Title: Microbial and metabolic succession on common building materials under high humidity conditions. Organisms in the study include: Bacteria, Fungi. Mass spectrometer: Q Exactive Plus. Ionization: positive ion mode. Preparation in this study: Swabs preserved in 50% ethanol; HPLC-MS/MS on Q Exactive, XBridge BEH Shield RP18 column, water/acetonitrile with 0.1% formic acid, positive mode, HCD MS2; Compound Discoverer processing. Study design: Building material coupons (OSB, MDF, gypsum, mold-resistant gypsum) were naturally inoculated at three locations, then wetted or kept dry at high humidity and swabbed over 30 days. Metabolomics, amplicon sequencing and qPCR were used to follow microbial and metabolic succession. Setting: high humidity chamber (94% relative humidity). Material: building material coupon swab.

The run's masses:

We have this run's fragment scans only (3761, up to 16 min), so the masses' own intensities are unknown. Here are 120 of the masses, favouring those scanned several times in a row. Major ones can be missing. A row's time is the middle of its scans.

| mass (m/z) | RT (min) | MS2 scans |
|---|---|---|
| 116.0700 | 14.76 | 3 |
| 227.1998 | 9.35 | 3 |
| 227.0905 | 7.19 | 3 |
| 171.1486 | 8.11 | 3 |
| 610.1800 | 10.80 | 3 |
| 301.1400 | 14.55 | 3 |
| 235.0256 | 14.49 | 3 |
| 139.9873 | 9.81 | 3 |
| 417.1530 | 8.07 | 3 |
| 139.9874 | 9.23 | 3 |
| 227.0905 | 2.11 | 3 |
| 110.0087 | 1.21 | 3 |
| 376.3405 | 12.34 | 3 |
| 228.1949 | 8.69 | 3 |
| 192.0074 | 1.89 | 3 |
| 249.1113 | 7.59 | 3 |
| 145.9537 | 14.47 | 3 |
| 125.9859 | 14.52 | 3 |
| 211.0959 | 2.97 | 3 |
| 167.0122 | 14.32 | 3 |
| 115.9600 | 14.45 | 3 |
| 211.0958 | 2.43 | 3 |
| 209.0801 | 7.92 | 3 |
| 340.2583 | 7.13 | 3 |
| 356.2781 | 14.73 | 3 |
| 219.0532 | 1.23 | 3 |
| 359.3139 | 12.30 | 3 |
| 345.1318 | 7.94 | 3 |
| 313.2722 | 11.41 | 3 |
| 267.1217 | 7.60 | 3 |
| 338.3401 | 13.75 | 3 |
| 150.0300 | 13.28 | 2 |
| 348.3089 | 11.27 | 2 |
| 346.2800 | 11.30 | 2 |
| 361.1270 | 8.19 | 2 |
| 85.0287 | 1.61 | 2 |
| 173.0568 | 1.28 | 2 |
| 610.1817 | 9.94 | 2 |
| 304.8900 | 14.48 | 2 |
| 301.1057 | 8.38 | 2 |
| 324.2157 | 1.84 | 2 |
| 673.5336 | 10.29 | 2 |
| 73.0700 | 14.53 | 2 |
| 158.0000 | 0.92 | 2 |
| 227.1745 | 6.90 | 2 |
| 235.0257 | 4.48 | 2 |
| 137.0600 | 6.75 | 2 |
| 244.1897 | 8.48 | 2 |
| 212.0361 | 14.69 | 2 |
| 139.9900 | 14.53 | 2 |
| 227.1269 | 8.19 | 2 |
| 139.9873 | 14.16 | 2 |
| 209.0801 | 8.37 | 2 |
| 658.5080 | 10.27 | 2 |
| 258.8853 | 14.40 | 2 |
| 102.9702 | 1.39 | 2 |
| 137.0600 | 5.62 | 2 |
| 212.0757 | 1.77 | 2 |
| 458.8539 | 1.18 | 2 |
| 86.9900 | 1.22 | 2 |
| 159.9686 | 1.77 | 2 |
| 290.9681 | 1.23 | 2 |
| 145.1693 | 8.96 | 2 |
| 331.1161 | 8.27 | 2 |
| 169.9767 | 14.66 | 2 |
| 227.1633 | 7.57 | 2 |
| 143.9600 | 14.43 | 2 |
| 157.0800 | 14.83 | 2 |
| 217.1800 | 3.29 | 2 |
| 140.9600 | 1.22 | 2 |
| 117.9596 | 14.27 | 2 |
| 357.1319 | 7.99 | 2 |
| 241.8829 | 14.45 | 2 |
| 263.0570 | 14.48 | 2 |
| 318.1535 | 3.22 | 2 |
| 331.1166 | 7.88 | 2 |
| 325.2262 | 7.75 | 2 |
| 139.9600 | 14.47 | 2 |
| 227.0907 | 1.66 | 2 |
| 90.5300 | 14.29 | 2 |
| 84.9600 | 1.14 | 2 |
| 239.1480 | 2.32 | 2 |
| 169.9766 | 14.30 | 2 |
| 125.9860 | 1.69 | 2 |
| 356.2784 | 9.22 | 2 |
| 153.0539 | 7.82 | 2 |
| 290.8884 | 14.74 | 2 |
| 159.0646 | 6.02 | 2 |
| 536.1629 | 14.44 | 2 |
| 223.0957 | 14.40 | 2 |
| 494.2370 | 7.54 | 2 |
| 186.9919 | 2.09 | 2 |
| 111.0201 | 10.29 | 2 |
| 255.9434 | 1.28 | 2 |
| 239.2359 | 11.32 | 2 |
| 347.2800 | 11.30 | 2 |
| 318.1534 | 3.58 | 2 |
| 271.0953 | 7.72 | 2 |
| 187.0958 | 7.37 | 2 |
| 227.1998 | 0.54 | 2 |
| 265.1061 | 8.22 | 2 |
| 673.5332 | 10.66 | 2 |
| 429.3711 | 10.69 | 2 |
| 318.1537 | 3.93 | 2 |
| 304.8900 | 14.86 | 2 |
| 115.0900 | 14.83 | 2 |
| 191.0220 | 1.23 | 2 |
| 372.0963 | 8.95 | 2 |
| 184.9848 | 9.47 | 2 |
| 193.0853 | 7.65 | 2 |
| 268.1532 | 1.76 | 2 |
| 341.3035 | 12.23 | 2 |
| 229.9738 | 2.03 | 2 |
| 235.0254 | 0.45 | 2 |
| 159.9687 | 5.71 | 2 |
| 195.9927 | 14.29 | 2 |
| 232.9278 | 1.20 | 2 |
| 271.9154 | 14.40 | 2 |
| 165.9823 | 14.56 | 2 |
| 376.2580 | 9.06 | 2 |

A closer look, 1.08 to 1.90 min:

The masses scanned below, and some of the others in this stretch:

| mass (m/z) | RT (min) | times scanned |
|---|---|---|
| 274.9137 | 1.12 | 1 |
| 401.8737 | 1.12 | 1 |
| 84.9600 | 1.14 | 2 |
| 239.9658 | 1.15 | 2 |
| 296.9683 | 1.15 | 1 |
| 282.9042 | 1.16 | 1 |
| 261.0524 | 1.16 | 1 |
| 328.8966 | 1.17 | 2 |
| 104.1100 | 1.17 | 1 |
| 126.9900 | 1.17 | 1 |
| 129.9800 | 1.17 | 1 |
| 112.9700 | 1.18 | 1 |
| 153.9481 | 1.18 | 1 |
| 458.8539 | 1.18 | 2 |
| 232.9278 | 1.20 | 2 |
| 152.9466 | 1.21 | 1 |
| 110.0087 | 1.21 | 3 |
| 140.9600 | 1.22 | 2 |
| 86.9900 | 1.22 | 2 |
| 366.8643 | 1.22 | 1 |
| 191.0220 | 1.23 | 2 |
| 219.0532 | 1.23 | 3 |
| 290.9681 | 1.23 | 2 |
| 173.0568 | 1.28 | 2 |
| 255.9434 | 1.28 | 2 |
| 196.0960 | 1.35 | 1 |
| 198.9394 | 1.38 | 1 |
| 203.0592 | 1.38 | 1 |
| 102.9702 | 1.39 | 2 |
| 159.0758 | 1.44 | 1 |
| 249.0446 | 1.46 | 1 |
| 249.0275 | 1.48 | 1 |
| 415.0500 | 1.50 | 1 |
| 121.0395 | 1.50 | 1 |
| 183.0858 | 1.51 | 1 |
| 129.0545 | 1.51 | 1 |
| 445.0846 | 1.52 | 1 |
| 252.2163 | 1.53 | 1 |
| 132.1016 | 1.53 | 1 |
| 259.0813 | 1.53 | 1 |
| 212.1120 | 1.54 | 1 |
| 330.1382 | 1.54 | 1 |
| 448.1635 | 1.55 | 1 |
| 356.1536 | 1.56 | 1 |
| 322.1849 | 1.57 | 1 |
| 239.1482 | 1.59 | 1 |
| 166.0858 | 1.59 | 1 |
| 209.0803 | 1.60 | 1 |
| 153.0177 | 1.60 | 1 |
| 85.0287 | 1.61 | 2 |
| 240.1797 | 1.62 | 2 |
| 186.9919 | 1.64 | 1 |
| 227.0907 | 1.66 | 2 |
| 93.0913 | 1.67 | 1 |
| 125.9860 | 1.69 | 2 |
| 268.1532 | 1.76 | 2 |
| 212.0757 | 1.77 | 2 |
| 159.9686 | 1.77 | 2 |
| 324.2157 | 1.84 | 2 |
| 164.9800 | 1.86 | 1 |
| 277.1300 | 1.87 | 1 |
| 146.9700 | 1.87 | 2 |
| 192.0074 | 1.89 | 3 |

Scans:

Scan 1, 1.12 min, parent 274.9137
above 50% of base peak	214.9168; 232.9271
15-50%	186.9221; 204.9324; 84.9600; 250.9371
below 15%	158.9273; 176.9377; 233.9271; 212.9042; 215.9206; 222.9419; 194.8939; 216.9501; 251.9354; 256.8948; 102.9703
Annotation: Reads as inorganic or metal-containing ion. (p = 0.80)

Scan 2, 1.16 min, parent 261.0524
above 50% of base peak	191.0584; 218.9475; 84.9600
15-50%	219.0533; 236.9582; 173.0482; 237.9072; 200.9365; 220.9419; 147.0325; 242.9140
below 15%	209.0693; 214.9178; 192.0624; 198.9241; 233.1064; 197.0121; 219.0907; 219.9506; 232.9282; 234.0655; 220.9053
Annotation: Probably not a sample metabolite as such: iron adduct ion, FeC8H17N2O4+. (p = 0.70)

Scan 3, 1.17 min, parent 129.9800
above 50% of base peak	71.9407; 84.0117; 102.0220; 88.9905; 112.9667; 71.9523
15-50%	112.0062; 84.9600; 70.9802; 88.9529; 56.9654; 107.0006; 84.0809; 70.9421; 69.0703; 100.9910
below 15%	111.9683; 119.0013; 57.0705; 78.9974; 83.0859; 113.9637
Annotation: Losses from the precursor: CH3NO to 84.9600.

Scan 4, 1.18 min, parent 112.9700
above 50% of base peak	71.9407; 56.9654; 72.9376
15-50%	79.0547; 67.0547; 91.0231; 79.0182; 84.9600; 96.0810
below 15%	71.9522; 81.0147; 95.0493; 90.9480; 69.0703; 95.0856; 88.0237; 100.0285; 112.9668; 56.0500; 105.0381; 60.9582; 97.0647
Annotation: Unassigned.

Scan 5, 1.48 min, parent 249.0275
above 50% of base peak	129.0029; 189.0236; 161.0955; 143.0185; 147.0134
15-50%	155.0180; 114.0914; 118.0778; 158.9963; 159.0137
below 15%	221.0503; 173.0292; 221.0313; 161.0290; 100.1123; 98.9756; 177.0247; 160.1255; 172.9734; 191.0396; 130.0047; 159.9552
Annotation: Unknown.

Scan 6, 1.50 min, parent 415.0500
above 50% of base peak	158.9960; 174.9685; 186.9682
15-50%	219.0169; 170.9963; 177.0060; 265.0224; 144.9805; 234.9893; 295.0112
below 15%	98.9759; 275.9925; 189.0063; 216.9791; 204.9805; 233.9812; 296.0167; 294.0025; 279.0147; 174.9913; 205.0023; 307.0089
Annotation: Probably not a sample metabolite as such: iron adduct ion, FeC10H21N3O11+. (p = 0.75)

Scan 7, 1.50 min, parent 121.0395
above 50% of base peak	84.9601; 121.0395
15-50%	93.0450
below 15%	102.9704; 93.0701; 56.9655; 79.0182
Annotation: Tentative composition C6H5N2O+. Much of the strong signal is not assigned to this ion.

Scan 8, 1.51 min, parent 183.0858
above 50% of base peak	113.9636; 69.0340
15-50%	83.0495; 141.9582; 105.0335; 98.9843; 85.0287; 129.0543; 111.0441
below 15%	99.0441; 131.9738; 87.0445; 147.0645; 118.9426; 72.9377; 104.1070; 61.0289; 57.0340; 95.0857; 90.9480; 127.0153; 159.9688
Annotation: Ion formula C6H15O6+; adduct and structure open. (p = 1.00).
Annotated peaks: 147.0645 C6H11O4+ (2 H2O lost); 129.0543 C6H9O3+ (3 H2O lost); 111.0441 C6H7O2+; 99.0441 C5H7O2+; 87.0445 C4H7O2+; 85.0287 C4H5O2+; 83.0495 C5H7O+; 69.0340 C4H5O+; 61.0289 C2H5O2+; 57.0340 C3H5O+

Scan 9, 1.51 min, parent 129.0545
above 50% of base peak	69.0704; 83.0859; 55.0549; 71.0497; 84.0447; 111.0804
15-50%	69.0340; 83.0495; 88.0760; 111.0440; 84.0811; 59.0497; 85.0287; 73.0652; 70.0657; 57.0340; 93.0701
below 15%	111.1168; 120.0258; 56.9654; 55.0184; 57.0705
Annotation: Losses from the precursor: H2O to 111.0440, CH2O2 to 83.0495, C2H4O2 to 69.0340, C2H2O3 to 55.0549. Fragments with one fitting formula: 85.0287 C4H5O2+, 84.0447 C4H6NO+, 83.0495 C5H7O+, 73.0652 C4H9O+, 71.0497 C4H7O+, 69.0704 C5H9+, 69.0340 C4H5O+, 59.0497 C3H7O+, 57.0705 C4H9+, 57.0340 C3H5O+, 55.0549 C4H7+, 55.0184 C3H3O+. Often a marker: 84.0447 (glutamate or glutamine fragment); isomers are possible.

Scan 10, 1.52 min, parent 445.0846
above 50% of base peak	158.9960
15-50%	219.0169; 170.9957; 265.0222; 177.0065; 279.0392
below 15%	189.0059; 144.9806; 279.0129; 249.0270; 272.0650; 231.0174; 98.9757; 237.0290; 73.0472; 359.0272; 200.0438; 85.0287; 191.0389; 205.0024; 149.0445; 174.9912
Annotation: Losses from the precursor: C6H12O6 to 265.0222. Fragments with one fitting formula: 85.0287 C4H5O2+.

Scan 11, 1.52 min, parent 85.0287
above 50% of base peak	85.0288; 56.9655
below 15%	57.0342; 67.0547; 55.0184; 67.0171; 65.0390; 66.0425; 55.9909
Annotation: Tentative composition C4H5O2+. Possibly formed in the source.

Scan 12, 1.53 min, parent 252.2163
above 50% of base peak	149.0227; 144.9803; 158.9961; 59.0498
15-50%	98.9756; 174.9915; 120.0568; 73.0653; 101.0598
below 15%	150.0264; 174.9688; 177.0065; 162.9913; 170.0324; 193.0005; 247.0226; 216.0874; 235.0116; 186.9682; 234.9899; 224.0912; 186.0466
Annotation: Tentative composition C12H30NO4+. The call may need more than this one scan. Much of the strong signal is not assigned to this ion.

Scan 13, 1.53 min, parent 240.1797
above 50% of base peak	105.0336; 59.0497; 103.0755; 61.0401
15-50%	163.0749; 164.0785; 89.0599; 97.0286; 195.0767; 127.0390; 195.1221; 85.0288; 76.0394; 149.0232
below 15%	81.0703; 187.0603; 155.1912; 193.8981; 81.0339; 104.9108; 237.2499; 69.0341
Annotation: Ion formula C10H26NO5+; adduct and structure open.

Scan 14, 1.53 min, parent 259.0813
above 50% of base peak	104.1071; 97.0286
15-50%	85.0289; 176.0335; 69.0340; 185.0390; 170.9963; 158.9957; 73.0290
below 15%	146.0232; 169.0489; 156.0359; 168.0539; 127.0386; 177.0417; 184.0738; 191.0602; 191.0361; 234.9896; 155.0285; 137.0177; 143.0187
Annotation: Tentative composition C11H15O7+. This scan alone may not settle the call. Much of the strong signal is not assigned to this ion.

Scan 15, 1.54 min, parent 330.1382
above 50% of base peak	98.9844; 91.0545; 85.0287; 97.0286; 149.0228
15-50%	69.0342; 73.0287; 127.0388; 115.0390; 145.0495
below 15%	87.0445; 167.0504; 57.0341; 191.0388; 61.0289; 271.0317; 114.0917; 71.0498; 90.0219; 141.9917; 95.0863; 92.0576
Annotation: Tentative composition C11H24NO10+. (p = 0.77).
Annotated peaks: 149.0228 C8H5O3+; 145.0495 C6H9O4+; 127.0388 C6H7O3+; 115.0390 C5H7O3+; 97.0286 C5H5O2+; 95.0863 C7H11+; 91.0545 C7H7+; 87.0445 C4H7O2+; 85.0287 C4H5O2+; 73.0287 C3H5O2+; 71.0498 C4H7O+; 69.0342 C4H5O+; 61.0289 C2H5O2+; 57.0341 C3H5O+
Possible structures for C11H20O10 [M+NH4]+ (probability): Vicianose, OC1COC(OCC2OC(O)C(O)C(O)C2O)C(O)C1O: 0.12; beta-Gal-(1->3)-Ara, OCC1OC(OC2C(O)COC(O)C2O)C(O)C(O)C1O: 0.06; 2-O-b-Galactopyranosyl-xylose, OCC1OC(OC2C(O)OCC(O)C2O)C(O)C(O)C1O: 0.05; sambubiose, OCC1OC(O)C(OC2OCC(O)C(O)C2O)C(O)C1O: 0.05; Galactose-beta-1,4-xylose, OCC1OC(OC2COC(O)C(O)C2O)C(O)C(O)C1O: 0.04; none of these: 0.68

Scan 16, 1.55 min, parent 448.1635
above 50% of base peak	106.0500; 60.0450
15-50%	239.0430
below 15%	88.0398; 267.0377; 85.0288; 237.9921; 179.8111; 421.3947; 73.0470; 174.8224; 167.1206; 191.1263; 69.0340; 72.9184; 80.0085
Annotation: Fragments with one fitting formula: 106.0500 C3H8NO3+, 88.0398 C3H6NO2+, 85.0288 C4H5O2+, 60.0450 C2H6NO+.

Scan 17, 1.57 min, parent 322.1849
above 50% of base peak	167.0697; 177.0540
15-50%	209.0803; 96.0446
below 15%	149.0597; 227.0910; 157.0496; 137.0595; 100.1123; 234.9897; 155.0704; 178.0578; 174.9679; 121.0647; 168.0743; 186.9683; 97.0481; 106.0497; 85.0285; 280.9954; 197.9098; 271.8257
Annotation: Tentative composition C14H28NO7+. (p = 0.65).
Annotated peaks: 227.0910 C11H15O5+; 209.0803 C11H13O4+; 177.0540 C10H9O3+; 167.0697 C9H11O3+; 157.0496 C7H9O4+; 149.0597 C9H9O2+; 137.0595 C8H9O2+

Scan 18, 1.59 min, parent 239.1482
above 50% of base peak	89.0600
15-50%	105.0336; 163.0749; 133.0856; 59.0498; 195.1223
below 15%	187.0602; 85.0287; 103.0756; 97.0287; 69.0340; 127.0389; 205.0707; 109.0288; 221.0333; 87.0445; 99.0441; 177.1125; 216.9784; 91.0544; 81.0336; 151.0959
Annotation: [M+H]+ of C10H22O6; best candidate, uncertain: pentaethylene glycol, OCCOCCOCCOCCOCCO. (p = 0.63).
Annotated peaks: 195.1223 C8H19O5+ (C2H4O lost); 133.0856 C6H13O3+; 127.0389 C6H7O3+; 109.0288 C6H5O2+; 105.0336 C7H5O+; 103.0756 C5H11O2+; 97.0287 C5H5O2+; 89.0600 C4H9O2+; 85.0287 C4H5O2+; 69.0340 C4H5O+; 59.0498 C3H7O+
Possible structures for C10H22O6 [M+H]+ (probability): pentaethylene glycol, OCCOCCOCCOCCOCCO: 0.63; none of these: 0.37

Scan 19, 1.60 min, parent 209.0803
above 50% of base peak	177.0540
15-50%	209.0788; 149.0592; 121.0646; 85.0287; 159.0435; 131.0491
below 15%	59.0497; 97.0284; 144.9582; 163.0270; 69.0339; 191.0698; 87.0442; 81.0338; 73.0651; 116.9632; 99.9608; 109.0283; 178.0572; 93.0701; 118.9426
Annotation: Ion formula C11H13O4+; adduct and structure open. This scan alone may not settle the call. (p = 0.98).
Annotated peaks: 209.0788 precursor; 191.0698 C11H11O3+ (H2O lost); 177.0540 C10H9O3+ (CH4O lost); 159.0435 C10H7O2+; 149.0592 C9H9O2+ (C2H4O2 lost); 131.0491 C9H7O+ (C2H6O3 lost); 121.0646 C8H9O+ (C3H4O3 lost); 109.0283 C6H5O2+; 97.0284 C5H5O2+; 93.0701 C7H9+; 87.0442 C4H7O2+; 85.0287 C4H5O2+; 81.0338 C5H5O+; 73.0651 C4H9O+; 69.0339 C4H5O+; 59.0497 C3H7O+

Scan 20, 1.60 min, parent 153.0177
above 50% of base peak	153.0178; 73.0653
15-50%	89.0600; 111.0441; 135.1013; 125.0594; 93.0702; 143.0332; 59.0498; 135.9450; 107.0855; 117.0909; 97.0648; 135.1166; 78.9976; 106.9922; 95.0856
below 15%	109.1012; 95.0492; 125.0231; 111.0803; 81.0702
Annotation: Tentative composition C7H5O4+. Much of the strong signal is not assigned to this ion.

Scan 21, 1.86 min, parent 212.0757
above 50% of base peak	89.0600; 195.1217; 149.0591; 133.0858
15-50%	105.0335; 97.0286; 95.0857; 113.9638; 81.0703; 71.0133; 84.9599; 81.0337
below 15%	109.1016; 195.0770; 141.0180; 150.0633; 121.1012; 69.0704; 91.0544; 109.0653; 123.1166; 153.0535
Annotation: Tentative composition C6H14NO7+.

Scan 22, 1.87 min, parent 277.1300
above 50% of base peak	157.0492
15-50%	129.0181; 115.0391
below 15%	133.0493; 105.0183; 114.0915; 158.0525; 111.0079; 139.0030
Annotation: Fragments with one fitting formula: 115.0391 C5H7O3+, 114.0915 C6H12NO+, 105.0183 C3H5O4+.

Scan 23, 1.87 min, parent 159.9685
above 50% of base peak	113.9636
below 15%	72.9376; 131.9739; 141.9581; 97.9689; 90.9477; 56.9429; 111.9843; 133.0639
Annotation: Reads as inorganic or metal-containing ion. (p = 0.80)

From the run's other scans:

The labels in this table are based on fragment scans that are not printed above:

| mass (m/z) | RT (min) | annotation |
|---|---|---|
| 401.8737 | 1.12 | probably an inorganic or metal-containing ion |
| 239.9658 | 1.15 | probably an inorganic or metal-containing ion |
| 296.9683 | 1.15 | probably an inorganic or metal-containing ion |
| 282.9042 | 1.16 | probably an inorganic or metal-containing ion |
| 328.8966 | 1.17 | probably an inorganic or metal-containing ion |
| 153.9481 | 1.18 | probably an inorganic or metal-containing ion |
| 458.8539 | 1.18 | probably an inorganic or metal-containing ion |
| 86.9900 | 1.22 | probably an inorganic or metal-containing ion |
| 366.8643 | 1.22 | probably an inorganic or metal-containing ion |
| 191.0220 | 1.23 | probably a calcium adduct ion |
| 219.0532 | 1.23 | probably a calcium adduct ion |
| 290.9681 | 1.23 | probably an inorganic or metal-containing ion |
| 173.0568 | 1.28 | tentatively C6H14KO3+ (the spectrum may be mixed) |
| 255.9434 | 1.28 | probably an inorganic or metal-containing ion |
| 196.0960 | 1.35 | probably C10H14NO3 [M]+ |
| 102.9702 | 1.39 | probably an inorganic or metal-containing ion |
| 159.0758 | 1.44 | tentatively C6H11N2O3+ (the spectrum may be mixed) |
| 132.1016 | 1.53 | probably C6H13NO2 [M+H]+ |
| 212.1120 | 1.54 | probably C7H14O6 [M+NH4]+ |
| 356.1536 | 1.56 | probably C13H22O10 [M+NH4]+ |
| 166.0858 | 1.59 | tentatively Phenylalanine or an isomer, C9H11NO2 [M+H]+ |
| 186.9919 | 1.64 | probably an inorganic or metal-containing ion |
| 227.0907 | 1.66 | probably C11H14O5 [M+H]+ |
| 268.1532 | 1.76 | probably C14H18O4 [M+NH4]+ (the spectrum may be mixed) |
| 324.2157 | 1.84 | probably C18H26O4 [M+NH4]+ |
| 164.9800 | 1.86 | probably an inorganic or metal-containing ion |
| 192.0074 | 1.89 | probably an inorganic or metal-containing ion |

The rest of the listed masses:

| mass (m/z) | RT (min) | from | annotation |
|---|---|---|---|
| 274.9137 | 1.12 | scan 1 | probably an inorganic or metal-containing ion |
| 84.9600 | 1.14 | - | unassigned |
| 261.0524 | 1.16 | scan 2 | probably an iron adduct ion |
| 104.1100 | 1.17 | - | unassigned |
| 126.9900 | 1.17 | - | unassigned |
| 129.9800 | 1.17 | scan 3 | unassigned |
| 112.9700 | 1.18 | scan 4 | unassigned |
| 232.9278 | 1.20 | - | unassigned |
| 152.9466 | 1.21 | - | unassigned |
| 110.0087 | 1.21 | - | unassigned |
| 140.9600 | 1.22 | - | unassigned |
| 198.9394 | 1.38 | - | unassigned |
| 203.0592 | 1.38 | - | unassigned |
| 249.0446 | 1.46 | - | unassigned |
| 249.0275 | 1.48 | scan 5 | unassigned |
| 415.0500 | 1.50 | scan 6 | probably an iron adduct ion |
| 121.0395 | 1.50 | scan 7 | tentatively C6H5N2O+ (the spectrum may be mixed) |
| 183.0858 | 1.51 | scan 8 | C6H15O6+ |
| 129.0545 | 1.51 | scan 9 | unassigned |
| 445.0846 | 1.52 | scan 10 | unassigned |
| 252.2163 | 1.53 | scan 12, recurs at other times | tentatively C12H30NO4+ (the spectrum may be mixed) (perhaps background, or a peak's tail) |
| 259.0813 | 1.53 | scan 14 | tentatively C11H15O7+ (the spectrum may be mixed) |
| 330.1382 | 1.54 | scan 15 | tentatively C11H24NO10+ |
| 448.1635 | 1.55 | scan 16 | unassigned |
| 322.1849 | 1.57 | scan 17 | tentatively C14H28NO7+ |
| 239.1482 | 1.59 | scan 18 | tentatively pentaethylene glycol, C10H22O6 [M+H]+, usually a lab contaminant |
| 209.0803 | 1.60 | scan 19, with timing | probably [M+H-H2O]+ of the molecule that gives 227.0907 (C11H14O5) |
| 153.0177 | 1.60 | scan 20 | tentatively C7H5O4+ (the spectrum may be mixed) |
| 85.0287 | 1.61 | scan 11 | tentatively C4H5O2+ |
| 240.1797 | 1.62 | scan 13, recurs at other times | probably C10H26NO5+ (perhaps background, or a peak's tail) |
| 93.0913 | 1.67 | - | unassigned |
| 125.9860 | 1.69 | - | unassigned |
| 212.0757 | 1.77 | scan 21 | tentatively C6H14NO7+ |
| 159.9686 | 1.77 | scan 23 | probably an inorganic or metal-containing ion |
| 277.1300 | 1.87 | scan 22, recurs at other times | unassigned (perhaps background, or a peak's tail) |
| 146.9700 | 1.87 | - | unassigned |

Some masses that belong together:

- At 1.66 min, 2 masses probably come from one molecule, C11H14O5: 227.0907 [M+H]+ and 209.0803 [M+H-H2O]+.